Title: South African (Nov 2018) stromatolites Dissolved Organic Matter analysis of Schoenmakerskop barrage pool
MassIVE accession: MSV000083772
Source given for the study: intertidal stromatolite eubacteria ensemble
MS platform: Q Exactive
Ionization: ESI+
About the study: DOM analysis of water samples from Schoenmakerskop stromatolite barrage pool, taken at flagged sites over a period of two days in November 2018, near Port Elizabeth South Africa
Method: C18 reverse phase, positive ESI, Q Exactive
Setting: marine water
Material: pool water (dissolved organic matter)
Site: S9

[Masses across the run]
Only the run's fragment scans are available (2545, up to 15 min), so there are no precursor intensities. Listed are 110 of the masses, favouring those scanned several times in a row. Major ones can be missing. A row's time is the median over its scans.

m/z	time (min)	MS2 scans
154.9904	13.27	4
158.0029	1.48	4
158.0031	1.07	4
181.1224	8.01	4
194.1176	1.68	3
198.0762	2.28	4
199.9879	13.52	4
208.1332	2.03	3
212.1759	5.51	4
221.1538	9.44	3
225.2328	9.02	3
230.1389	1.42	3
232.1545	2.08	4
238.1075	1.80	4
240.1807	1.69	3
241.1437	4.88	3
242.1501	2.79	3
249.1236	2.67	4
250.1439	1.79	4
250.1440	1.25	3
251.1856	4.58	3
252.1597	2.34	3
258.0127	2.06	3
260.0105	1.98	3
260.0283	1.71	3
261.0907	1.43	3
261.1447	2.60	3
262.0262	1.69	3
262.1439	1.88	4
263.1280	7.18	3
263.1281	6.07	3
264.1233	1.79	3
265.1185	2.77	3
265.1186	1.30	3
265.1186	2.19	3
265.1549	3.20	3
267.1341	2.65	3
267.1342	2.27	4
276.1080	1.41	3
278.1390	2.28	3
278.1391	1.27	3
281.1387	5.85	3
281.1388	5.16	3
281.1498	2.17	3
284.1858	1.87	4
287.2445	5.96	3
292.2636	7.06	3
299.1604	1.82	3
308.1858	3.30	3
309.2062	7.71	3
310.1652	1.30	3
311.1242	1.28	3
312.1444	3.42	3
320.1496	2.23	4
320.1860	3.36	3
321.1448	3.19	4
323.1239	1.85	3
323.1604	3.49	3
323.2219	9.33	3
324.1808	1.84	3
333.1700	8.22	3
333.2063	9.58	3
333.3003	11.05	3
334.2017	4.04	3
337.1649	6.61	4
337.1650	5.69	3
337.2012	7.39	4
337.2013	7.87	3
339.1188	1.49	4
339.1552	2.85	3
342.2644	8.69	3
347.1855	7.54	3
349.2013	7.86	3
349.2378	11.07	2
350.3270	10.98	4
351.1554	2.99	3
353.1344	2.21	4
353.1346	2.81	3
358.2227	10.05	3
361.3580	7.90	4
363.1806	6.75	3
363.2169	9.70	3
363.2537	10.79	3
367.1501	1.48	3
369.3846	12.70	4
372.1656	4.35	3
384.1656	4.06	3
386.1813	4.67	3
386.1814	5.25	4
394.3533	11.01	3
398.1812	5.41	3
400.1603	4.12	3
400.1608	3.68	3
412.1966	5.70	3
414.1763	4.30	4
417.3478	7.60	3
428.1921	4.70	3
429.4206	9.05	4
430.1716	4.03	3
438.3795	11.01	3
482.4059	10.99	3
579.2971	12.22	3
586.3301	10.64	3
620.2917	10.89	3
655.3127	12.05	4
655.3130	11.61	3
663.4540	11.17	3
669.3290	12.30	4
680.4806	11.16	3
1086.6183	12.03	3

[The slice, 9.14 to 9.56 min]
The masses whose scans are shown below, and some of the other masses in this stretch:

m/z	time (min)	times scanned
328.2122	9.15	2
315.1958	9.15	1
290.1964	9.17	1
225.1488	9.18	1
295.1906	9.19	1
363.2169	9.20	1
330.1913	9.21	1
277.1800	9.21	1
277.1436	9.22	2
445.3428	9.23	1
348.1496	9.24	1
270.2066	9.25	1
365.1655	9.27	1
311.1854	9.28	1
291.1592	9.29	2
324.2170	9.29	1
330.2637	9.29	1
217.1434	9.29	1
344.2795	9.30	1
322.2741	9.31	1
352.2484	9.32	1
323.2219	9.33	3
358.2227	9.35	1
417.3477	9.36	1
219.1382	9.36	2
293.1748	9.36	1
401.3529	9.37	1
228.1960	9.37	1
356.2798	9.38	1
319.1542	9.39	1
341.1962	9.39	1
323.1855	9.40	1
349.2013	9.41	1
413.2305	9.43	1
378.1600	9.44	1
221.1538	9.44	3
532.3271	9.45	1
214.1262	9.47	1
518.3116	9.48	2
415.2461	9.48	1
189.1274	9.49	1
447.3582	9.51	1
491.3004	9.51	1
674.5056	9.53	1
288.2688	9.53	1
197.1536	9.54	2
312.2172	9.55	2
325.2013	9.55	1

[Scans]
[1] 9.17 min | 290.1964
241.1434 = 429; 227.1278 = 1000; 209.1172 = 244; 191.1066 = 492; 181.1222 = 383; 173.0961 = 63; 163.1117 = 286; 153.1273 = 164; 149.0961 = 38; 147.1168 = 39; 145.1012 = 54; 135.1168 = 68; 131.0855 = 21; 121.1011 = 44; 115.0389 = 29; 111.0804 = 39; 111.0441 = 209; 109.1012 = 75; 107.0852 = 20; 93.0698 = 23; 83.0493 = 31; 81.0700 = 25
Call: Level 3: related to the [M+NH4]+ ion of 4-Oxododecanedioic acid, O=C(O)CCCCCCCC(=O)CCC(=O)O, with +C2H4 (+28.0313 Da). So [M+NH4]+ of C14H24O5. The link is tentative.
Annotated peaks:
- 227.1278: C12H19O4+
- 209.1172: C12H17O3+
- 191.1066: C12H15O2+
- 181.1222: C11H17O2+
- 173.0961: C12H13O+
- 163.1117: C11H15O+
- 153.1273: C10H17O+
- 149.0961: C10H13O+
- 147.1168: C11H15+
- 145.1012: C11H13+
- 135.1168: C10H15+
- 121.1011: C9H13+
- 111.0804: C7H11O+
- 111.0441: C6H7O2+
- 109.1012: C8H13+
- 107.0852: C8H11+
- 93.0698: C7H9+
- 83.0493: C5H7O+

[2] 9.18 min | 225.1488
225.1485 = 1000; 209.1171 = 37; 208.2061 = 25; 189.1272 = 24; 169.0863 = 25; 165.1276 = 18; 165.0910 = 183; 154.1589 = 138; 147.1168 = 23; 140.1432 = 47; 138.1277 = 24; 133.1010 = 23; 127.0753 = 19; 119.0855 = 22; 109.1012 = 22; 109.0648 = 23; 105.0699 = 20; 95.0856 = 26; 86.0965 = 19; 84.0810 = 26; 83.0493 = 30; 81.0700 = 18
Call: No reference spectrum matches. No formula scored well. Precursor loses 2 H2O to 189.1272, C4H8 to 169.0863. Fragments with one fitting formula: 169.0863 C9H13O3+, 165.1276 C11H17O+, 147.1168 C11H15+, 133.1010 C10H13+, 127.0753 C7H11O2+, 119.0855 C9H11+, 109.1012 C8H13+, 109.0648 C7H9O+, 105.0699 C8H9+, 95.0856 C7H11+, 86.0965 C5H12N+, 83.0493 C5H7O+, 81.0700 C6H9+.

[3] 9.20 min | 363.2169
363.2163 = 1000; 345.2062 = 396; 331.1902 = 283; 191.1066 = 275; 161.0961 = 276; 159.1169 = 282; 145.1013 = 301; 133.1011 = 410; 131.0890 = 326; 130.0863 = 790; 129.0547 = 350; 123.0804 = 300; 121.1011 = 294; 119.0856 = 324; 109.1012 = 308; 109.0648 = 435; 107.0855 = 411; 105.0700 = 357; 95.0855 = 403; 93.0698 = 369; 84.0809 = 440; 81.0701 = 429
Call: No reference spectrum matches. No formula scored well. Precursor loses H2O to 345.2062, CH4O to 331.1902. Fragments with one fitting formula: 159.1169 C12H15+, 145.1013 C11H13+, 133.1011 C10H13+, 130.0863 C6H12NO2+, 129.0547 C6H9O3+, 123.0804 C8H11O+, 121.1011 C9H13+, 119.0856 C9H11+, 109.1012 C8H13+, 109.0648 C7H9O+, 107.0855 C8H11+, 105.0700 C8H9+, 95.0855 C7H11+, 93.0698 C7H9+, 84.0809 C5H10N+, 81.0701 C6H9+. Possible markers: 84.0809 (lysine or pipecolate immonium).

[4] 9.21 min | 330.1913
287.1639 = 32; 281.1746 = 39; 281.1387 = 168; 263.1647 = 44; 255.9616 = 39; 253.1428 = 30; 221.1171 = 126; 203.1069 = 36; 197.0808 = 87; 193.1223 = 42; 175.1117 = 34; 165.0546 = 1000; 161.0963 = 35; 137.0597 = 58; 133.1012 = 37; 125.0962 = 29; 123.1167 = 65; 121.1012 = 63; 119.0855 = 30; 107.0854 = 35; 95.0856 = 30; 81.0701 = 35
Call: Ion C16H28NO6+, likely [M+NH4]+ of C16H24O6; structure open.
Annotated peaks:
- 281.1387: C15H21O5+
- 221.1171: C13H17O3+
- 197.0808: C10H13O4+
- 193.1223: C12H17O2+
- 165.0546: C9H9O3+
- 137.0597: C8H9O2+
- 123.1167: C9H15+
- 121.1012: C9H13+
Candidates for C16H24O6 [M+NH4]+, with the chance of each:
- Murranofuran A, CCC(C)(C(=O)OC)C(=O)C1=COC(OC)C1C(C)C(C)=O (11%)
- something else (89%)

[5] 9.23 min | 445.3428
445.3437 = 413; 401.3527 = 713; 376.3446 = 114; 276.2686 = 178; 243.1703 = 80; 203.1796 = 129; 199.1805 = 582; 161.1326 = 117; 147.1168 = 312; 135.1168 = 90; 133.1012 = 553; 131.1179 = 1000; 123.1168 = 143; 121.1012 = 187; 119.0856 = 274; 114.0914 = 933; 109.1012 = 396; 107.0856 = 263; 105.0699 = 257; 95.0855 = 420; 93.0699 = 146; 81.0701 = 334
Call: Ion C27H45N2O3+, likely [M+H]+ of C27H44N2O3; structure open.
Annotated peaks:
- 445.3437: C27H45N2O3+ (precursor)
- 401.3527: C26H45N2O+
- 376.3446: C24H44N2O+•
- 276.2686: C19H34N+
- 243.1703: C12H23N2O3+
- 203.1796: C15H23+
- 199.1805: C11H23N2O+
- 161.1326: C12H17+
- 147.1168: C11H15+
- 135.1168: C10H15+
- 133.1012: C10H13+
- 131.1179: C6H15N2O+
- 123.1168: C9H15+
- 121.1012: C9H13+
- 119.0856: C9H11+
- 114.0914: C6H12NO+
- 109.1012: C8H13+
- 107.0856: C8H11+
- 105.0699: C8H9+
- 95.0855: C7H11+
- 93.0699: C7H9+
- 81.0701: C6H9+

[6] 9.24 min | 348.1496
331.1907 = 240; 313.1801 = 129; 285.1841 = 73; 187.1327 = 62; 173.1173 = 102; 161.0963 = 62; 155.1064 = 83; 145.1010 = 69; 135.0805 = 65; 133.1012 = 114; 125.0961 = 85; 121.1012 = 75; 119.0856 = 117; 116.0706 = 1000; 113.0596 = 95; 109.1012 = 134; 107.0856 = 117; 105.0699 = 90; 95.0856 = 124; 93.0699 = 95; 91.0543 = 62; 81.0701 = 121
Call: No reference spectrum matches. Candidate ion formulas, none certain: C11H26NO11+, score 0.12. Fragments with one fitting formula: 173.1173 C9H17O3+, 145.1010 C11H13+, 135.0805 C9H11O+, 133.1012 C10H13+, 125.0961 C8H13O+, 121.1012 C9H13+, 119.0856 C9H11+, 116.0706 C5H10NO2+, 113.0596 C6H9O2+, 109.1012 C8H13+, 107.0856 C8H11+, 105.0699 C8H9+, 95.0856 C7H11+, 93.0699 C7H9+, 91.0543 C7H7+, 81.0701 C6H9+.

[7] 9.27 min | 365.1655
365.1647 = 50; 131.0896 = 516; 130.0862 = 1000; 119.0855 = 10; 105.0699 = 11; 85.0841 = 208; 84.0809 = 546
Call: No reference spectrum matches. No formula scored well. Fragments with one fitting formula: 130.0862 C6H12NO2+, 84.0809 C5H10N+. Possible markers: 84.0809 (lysine or pipecolate immonium).

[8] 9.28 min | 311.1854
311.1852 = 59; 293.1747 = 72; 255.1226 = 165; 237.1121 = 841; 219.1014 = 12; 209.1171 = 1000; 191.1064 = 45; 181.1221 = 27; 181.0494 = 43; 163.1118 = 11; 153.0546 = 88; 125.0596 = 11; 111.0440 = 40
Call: Best ion formula, uncertain: C17H27O5+.
Annotated peaks:
- 311.1852: C17H27O5+ (precursor)
- 293.1747: C17H25O4+
- 255.1226: C13H19O5+
- 237.1121: C13H17O4+
- 209.1171: C12H17O3+
- 191.1064: C12H15O2+
- 181.0494: C9H9O4+
- 153.0546: C8H9O3+
- 111.0440: C6H7O2+

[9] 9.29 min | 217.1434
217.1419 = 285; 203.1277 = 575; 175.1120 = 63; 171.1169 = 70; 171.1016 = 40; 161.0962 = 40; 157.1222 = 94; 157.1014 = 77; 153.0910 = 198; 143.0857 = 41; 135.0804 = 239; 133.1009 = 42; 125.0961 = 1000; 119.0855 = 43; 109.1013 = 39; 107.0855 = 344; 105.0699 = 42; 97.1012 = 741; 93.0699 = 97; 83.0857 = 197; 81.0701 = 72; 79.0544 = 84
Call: [M+H]+ of C11H20O4, probably Dimethyl azelate, COC(=O)CCCCCCCC(=O)OC.
Annotated peaks:
- 217.1419: C11H21O4+ (precursor)
- 203.1277: C10H19O4+
- 171.1016: C9H15O3+
- 157.1222: C9H17O2+ (*CCCCCCCC(=O)OC)
- 153.0910: C9H13O2+
- 135.0804: C9H11O+
- 133.1009: C10H13+
- 125.0961: C8H13O+
- 119.0855: C9H11+
- 107.0855: C8H11+
- 105.0699: C8H9+
- 97.1012: C7H13+
- 93.0699: C7H9+
- 83.0857: C6H11+
- 81.0701: C6H9+
- 79.0544: C6H7+
Candidates for C11H20O4 [M+H]+, with the chance of each:
- Dimethyl azelate, COC(=O)CCCCCCCC(=O)OC (70%)
- 10-Methoxy-10-oxodecanoic acid, COC(=O)CCCCCCCCC(=O)O (4%)
- something else (26%)

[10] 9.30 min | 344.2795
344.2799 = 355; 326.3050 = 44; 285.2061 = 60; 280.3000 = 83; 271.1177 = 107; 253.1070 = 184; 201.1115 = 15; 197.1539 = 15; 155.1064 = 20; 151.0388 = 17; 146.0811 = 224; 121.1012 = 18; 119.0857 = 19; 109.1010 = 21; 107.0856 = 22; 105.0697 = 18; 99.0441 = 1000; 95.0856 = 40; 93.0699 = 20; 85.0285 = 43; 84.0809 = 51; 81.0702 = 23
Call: Best ion formula, uncertain: C19H38NO4+.
Annotated peaks:
- 344.2799: C19H38NO4+ (precursor)
- 285.2061: C16H29O4+
- 146.0811: C6H12NO3+
- 99.0441: C5H7O2+
- 85.0285: C4H5O2+
- 84.0809: C5H10N+

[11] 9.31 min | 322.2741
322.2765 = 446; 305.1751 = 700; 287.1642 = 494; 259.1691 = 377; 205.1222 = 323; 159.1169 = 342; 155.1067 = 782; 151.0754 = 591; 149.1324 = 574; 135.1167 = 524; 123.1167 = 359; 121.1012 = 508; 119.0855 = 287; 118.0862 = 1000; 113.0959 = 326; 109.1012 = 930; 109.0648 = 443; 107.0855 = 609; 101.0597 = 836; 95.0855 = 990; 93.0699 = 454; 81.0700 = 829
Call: Composition C20H36NO2+; not identified further.
Annotated peaks:
- 322.2765: C20H36NO2+ (precursor)
- 159.1169: C12H15+
- 155.1067: C9H15O2+
- 151.0754: C9H11O2+
- 149.1324: C11H17+
- 135.1167: C10H15+
- 123.1167: C9H15+
- 121.1012: C9H13+
- 119.0855: C9H11+
- 113.0959: C7H13O+
- 109.1012: C8H13+
- 109.0648: C7H9O+
- 107.0855: C8H11+
- 101.0597: C5H9O2+
- 95.0855: C7H11+
- 93.0699: C7H9+
- 81.0700: C6H9+

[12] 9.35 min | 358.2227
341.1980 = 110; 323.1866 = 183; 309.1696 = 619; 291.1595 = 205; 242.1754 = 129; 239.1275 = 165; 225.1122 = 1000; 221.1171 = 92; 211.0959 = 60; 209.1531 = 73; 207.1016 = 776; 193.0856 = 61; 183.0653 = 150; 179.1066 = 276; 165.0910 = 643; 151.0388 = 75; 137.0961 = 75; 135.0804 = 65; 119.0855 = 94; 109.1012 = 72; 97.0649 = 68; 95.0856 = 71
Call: Ion C18H32NO6+, likely [M+NH4]+ of C18H28O6; structure open.
Annotated peaks:
- 309.1696: C17H25O5+
- 291.1595: C17H23O4+
- 242.1754: C13H24NO3+
- 239.1275: C13H19O4+
- 225.1122: C12H17O4+
- 211.0959: C11H15O4+
- 209.1531: C13H21O2+
- 193.0856: C11H13O3+
- 183.0653: C9H11O4+
- 179.1066: C11H15O2+
- 165.0910: C10H13O2+
- 151.0388: C8H7O3+
- 137.0961: C9H13O+
- 135.0804: C9H11O+
- 119.0855: C9H11+
- 109.1012: C8H13+
- 97.0649: C6H9O+
- 95.0856: C7H11+

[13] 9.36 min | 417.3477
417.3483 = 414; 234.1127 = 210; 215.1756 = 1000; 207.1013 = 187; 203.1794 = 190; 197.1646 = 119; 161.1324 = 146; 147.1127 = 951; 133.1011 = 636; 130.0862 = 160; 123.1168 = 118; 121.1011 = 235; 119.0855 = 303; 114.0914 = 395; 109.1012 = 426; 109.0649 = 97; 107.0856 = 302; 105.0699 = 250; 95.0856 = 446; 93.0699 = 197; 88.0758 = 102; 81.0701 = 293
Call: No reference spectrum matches. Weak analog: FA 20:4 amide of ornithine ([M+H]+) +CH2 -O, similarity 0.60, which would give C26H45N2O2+. Candidate ion formulas, none certain: C26H45N2O2+, score 0.65. Top candidate: [M+H]+ of C26H44N2O2. Under C26H45N2O2+: fragments: 215.1756 C11H23N2O2+, 203.1794 C15H23+, 197.1646 C11H21N2O+, 161.1324 C12H17+, 147.1127 C6H15N2O2+, 133.1011 C10H13+, 130.0862 C6H12NO2+, 123.1168 C9H15+, 121.1011 C9H13+, 119.0855 C9H11+, 114.0914 C6H12NO+, 109.1012 C8H13+, 109.0649 C7H9O+, 107.0856 C8H11+, 105.0699 C8H9+, 95.0856 C7H11+, 93.0699 C7H9+, 88.0758 C4H10NO+, 81.0701 C6H9+.

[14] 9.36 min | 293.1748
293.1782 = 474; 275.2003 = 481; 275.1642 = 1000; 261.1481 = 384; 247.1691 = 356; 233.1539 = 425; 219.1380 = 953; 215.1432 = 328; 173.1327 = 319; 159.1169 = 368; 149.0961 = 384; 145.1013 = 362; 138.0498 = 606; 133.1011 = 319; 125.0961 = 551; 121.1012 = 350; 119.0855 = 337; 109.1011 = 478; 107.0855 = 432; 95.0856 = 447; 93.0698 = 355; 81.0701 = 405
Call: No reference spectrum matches. No formula scored well. Precursor loses H2O to 275.1642, CH4O to 261.1481, CH2O2 to 247.1691, C2H4O2 to 233.1539. Fragments with one fitting formula: 173.1327 C13H17+, 159.1169 C12H15+, 149.0961 C10H13O+, 145.1013 C11H13+, 133.1011 C10H13+, 125.0961 C8H13O+, 121.1012 C9H13+, 119.0855 C9H11+, 109.1011 C8H13+, 107.0855 C8H11+, 95.0856 C7H11+, 93.0698 C7H9+, 81.0701 C6H9+.

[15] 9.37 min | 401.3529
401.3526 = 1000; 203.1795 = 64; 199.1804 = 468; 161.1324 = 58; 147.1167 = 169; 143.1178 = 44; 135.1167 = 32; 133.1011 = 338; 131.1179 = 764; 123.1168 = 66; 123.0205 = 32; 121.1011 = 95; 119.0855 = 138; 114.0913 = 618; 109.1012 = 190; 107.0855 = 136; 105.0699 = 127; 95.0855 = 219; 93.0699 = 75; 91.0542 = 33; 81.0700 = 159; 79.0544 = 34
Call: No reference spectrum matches. Candidate ion formulas, none certain: C26H45N2O+, score 0.77. Top candidate: [M+H]+ of C26H44N2O. Under C26H45N2O+: fragment formulas: 203.1795 C15H23+, 199.1804 C11H23N2O+, 161.1324 C12H17+, 147.1167 C11H15+, 143.1178 C7H15N2O+, 135.1167 C10H15+, 133.1011 C10H13+, 131.1179 C6H15N2O+, 123.1168 C9H15+, 121.1011 C9H13+, 119.0855 C9H11+, 114.0913 C6H12NO+, 109.1012 C8H13+, 107.0855 C8H11+, 105.0699 C8H9+, 95.0855 C7H11+, 93.0699 C7H9+, 91.0542 C7H7+, 81.0700 C6H9+, 79.0544 C6H7+.

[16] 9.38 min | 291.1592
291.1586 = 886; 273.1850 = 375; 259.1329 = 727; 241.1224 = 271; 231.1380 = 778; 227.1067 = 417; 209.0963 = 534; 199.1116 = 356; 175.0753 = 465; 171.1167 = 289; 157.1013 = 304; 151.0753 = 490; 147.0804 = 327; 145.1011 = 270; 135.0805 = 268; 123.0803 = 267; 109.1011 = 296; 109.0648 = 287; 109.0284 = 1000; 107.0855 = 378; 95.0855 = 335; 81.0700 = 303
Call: Composition C17H23O4+; not identified further.
Annotated peaks:
- 291.1586: C17H23O4+ (precursor)
- 259.1329: C16H19O3+
- 241.1224: C16H17O2+
- 231.1380: C15H19O2+
- 227.1067: C15H15O2+
- 209.0963: C15H13O+
- 199.1116: C14H15O+
- 175.0753: C11H11O2+
- 171.1167: C13H15+
- 157.1013: C12H13+
- 151.0753: C9H11O2+
- 147.0804: C10H11O+
- 145.1011: C11H13+
- 135.0805: C9H11O+
- 123.0803: C8H11O+
- 109.1011: C8H13+
- 109.0648: C7H9O+
- 109.0284: C6H5O2+
- 107.0855: C8H11+
- 95.0855: C7H11+
- 81.0700: C6H9+

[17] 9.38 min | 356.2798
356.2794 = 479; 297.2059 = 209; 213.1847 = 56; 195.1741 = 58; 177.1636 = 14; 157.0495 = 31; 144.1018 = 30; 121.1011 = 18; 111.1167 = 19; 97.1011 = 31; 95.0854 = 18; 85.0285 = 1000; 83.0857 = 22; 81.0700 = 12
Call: [M+H]+ of CAR 13:1, C20H37NO4 (rule-based lipid annotation).
Annotated peaks:
- 356.2794: C20H38NO4+ (precursor)
- 297.2059: C17H29O4+
- 213.1847: C13H25O2+
- 195.1741: C13H23O+
- 85.0285: C4H5O2+

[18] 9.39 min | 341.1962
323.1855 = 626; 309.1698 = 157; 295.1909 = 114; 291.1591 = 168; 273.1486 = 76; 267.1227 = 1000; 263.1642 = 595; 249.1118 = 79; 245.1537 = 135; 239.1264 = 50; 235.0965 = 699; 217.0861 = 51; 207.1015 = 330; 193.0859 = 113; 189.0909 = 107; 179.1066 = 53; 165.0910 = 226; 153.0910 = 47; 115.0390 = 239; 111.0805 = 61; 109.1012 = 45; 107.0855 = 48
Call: Elutes with scan 12, and the two masses fit one molecule, C18H28O6, as [M+NH4]+ there and [M+H]+ here. The ion is then C18H29O6+.
Annotated peaks:
- 323.1855: C18H27O5+
- 309.1698: C17H25O5+
- 295.1909: C17H27O4+
- 291.1591: C17H23O4+
- 273.1486: C17H21O3+
- 267.1227: C14H19O5+
- 263.1642: C16H23O3+
- 245.1537: C16H21O2+
- 207.1015: C12H15O3+
- 193.0859: C11H13O3+
- 179.1066: C11H15O2+
- 165.0910: C10H13O2+
- 153.0910: C9H13O2+
- 115.0390: C5H7O3+
- 111.0805: C7H11O+
- 109.1012: C8H13+
- 107.0855: C8H11+

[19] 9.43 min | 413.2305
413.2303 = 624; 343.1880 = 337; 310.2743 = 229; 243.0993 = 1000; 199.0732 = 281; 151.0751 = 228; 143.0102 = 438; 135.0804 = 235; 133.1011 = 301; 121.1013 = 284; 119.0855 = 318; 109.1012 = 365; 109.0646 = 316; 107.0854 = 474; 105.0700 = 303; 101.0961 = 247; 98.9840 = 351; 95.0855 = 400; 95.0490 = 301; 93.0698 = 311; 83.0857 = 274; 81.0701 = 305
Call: Ion C18H38O8P+, likely [M+H]+ of C18H37O8P; structure open. This scan alone may not settle the call.
Annotated peaks:
- 413.2303: C18H38O8P+ (precursor)
- 343.1880: C14H32O7P+
- 243.0993: C8H20O6P+
- 199.0732: C6H16O5P+
- 151.0751: C9H11O2+
- 143.0102: C2H8O5P+
- 135.0804: C9H11O+
- 133.1011: C10H13+
- 121.1013: C9H13+
- 119.0855: C9H11+
- 109.1012: C8H13+
- 109.0646: C7H9O+
- 107.0854: C8H11+
- 105.0700: C8H9+
- 101.0961: C6H13O+
- 98.9840: H4O4P+
- 95.0855: C7H11+
- 95.0490: C6H7O+
- 93.0698: C7H9+
- 83.0857: C6H11+
- 81.0701: C6H9+
Candidates for C18H37O8P [M+H]+, with the chance of each:
- bis(2-butoxyethyl) 2-(4-oxobutoxy)ethyl phosphate, CCCCOCCOP(=O)(OCCOCCCC)OCCOCCCC=O (6%)
- CCCCOCCOP(=O)(OCCOCCCC)OCCOCCC(C)=O (in silico) (5%)
- something else (89%)

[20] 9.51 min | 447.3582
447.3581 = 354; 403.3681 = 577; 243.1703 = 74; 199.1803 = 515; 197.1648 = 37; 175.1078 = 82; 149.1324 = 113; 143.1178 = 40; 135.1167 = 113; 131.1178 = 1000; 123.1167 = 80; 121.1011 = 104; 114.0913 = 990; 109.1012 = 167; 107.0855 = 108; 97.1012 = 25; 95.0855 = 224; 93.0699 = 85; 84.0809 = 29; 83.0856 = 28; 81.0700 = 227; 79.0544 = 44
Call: Ion C27H47N2O3+, likely [M+H]+ of C27H46N2O3; structure open.
Annotated peaks:
- 447.3581: C27H47N2O3+ (precursor)
- 403.3681: C26H47N2O+
- 243.1703: C12H23N2O3+
- 199.1803: C11H23N2O+
- 175.1078: C7H15N2O3+
- 149.1324: C11H17+
- 135.1167: C10H15+
- 131.1178: C6H15N2O+
- 123.1167: C9H15+
- 121.1011: C9H13+
- 114.0913: C6H12NO+
- 109.1012: C8H13+
- 107.0855: C8H11+
- 95.0855: C7H11+
- 93.0699: C7H9+
- 81.0700: C6H9+
- 79.0544: C6H7+

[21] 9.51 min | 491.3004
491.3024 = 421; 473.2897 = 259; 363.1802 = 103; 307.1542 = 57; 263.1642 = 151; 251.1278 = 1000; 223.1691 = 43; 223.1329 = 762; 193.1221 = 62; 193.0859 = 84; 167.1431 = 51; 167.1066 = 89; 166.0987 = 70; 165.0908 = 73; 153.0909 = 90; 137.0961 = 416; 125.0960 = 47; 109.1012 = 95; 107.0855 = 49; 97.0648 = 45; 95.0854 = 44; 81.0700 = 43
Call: Composition C28H43O7+; not identified further.
Annotated peaks:
- 491.3024: C28H43O7+ (precursor)
- 473.2897: C28H41O6+
- 363.1802: C20H27O6+
- 307.1542: C17H23O5+
- 263.1642: C16H23O3+
- 251.1278: C14H19O4+
- 223.1691: C14H23O2+
- 223.1329: C13H19O3+
- 193.1221: C12H17O2+
- 193.0859: C11H13O3+
- 167.1431: C11H19O+
- 167.1066: C10H15O2+
- 165.0908: C10H13O2+
- 153.0909: C9H13O2+
- 137.0961: C9H13O+
- 125.0960: C8H13O+
- 109.1012: C8H13+
- 107.0855: C8H11+
- 97.0648: C6H9O+
- 95.0854: C7H11+
- 81.0700: C6H9+

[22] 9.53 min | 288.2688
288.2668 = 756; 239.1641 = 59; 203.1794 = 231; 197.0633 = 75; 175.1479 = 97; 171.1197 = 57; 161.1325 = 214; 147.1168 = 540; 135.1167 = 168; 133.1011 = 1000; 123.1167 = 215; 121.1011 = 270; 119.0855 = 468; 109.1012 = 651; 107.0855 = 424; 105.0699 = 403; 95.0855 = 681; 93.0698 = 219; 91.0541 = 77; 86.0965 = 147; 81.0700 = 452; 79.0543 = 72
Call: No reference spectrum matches. Candidate ion formulas, none certain: C20H34N+, score 0.88. Under C20H34N+: assigned ions: 203.1794 C15H23+, 175.1479 C13H19+, 161.1325 C12H17+, 147.1168 C11H15+, 135.1167 C10H15+, 133.1011 C10H13+, 123.1167 C9H15+, 121.1011 C9H13+, 119.0855 C9H11+, 109.1012 C8H13+, 107.0855 C8H11+, 105.0699 C8H9+, 95.0855 C7H11+, 93.0698 C7H9+, 91.0541 C7H7+, 86.0965 C5H12N+, 81.0700 C6H9+, 79.0543 C6H7+.

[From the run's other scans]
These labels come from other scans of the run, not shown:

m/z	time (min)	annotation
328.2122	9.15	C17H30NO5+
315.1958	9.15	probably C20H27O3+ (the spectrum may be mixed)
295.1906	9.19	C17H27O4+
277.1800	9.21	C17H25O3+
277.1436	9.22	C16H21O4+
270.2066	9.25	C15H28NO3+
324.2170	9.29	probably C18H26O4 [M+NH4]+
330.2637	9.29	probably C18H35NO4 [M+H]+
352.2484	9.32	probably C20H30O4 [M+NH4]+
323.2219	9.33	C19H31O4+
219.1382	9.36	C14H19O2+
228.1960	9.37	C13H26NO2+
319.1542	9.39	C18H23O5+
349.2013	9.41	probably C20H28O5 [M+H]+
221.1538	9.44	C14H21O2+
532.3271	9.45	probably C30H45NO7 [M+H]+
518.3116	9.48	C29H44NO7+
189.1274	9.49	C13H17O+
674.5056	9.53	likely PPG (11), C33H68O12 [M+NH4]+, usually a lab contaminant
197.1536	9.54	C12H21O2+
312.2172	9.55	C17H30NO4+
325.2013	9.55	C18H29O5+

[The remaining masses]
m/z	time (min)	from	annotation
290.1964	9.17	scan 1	probably C14H24O5 [M+NH4]+
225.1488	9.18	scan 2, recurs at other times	no label (perhaps background, or a peak's tail)
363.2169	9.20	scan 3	no label
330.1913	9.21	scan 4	probably C16H24O6 [M+NH4]+
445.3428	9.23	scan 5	probably C27H44N2O3 [M+H]+
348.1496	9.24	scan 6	no label
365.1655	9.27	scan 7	no label
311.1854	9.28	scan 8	tentatively C17H27O5+
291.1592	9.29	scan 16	C17H23O4+
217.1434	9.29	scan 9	likely Dimethyl azelate, C11H20O4 [M+H]+
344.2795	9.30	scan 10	tentatively C19H38NO4+
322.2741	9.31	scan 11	C20H36NO2+
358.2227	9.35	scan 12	probably C18H28O6 [M+NH4]+
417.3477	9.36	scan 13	no label
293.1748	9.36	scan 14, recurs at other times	no label (perhaps background, or a peak's tail)
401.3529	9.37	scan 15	no label
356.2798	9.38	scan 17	CAR 13:1, C20H37NO4 [M+H]+
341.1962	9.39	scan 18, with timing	probably [M+H]+ of the molecule that gives 358.2227 (C18H28O6)
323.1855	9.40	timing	probably [M+H-H2O]+ of the molecule that gives 358.2227 (C18H28O6)
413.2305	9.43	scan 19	probably C18H37O8P [M+H]+
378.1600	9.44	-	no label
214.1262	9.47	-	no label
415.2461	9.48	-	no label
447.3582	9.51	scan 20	probably C27H46N2O3 [M+H]+
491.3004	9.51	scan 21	C28H43O7+
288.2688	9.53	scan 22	no label

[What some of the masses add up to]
- At 9.35 min, 3 masses probably come from one molecule, C18H28O6: 358.2227 [M+NH4]+, 341.1962 [M+H]+ and 323.1855 [M+H-H2O]+.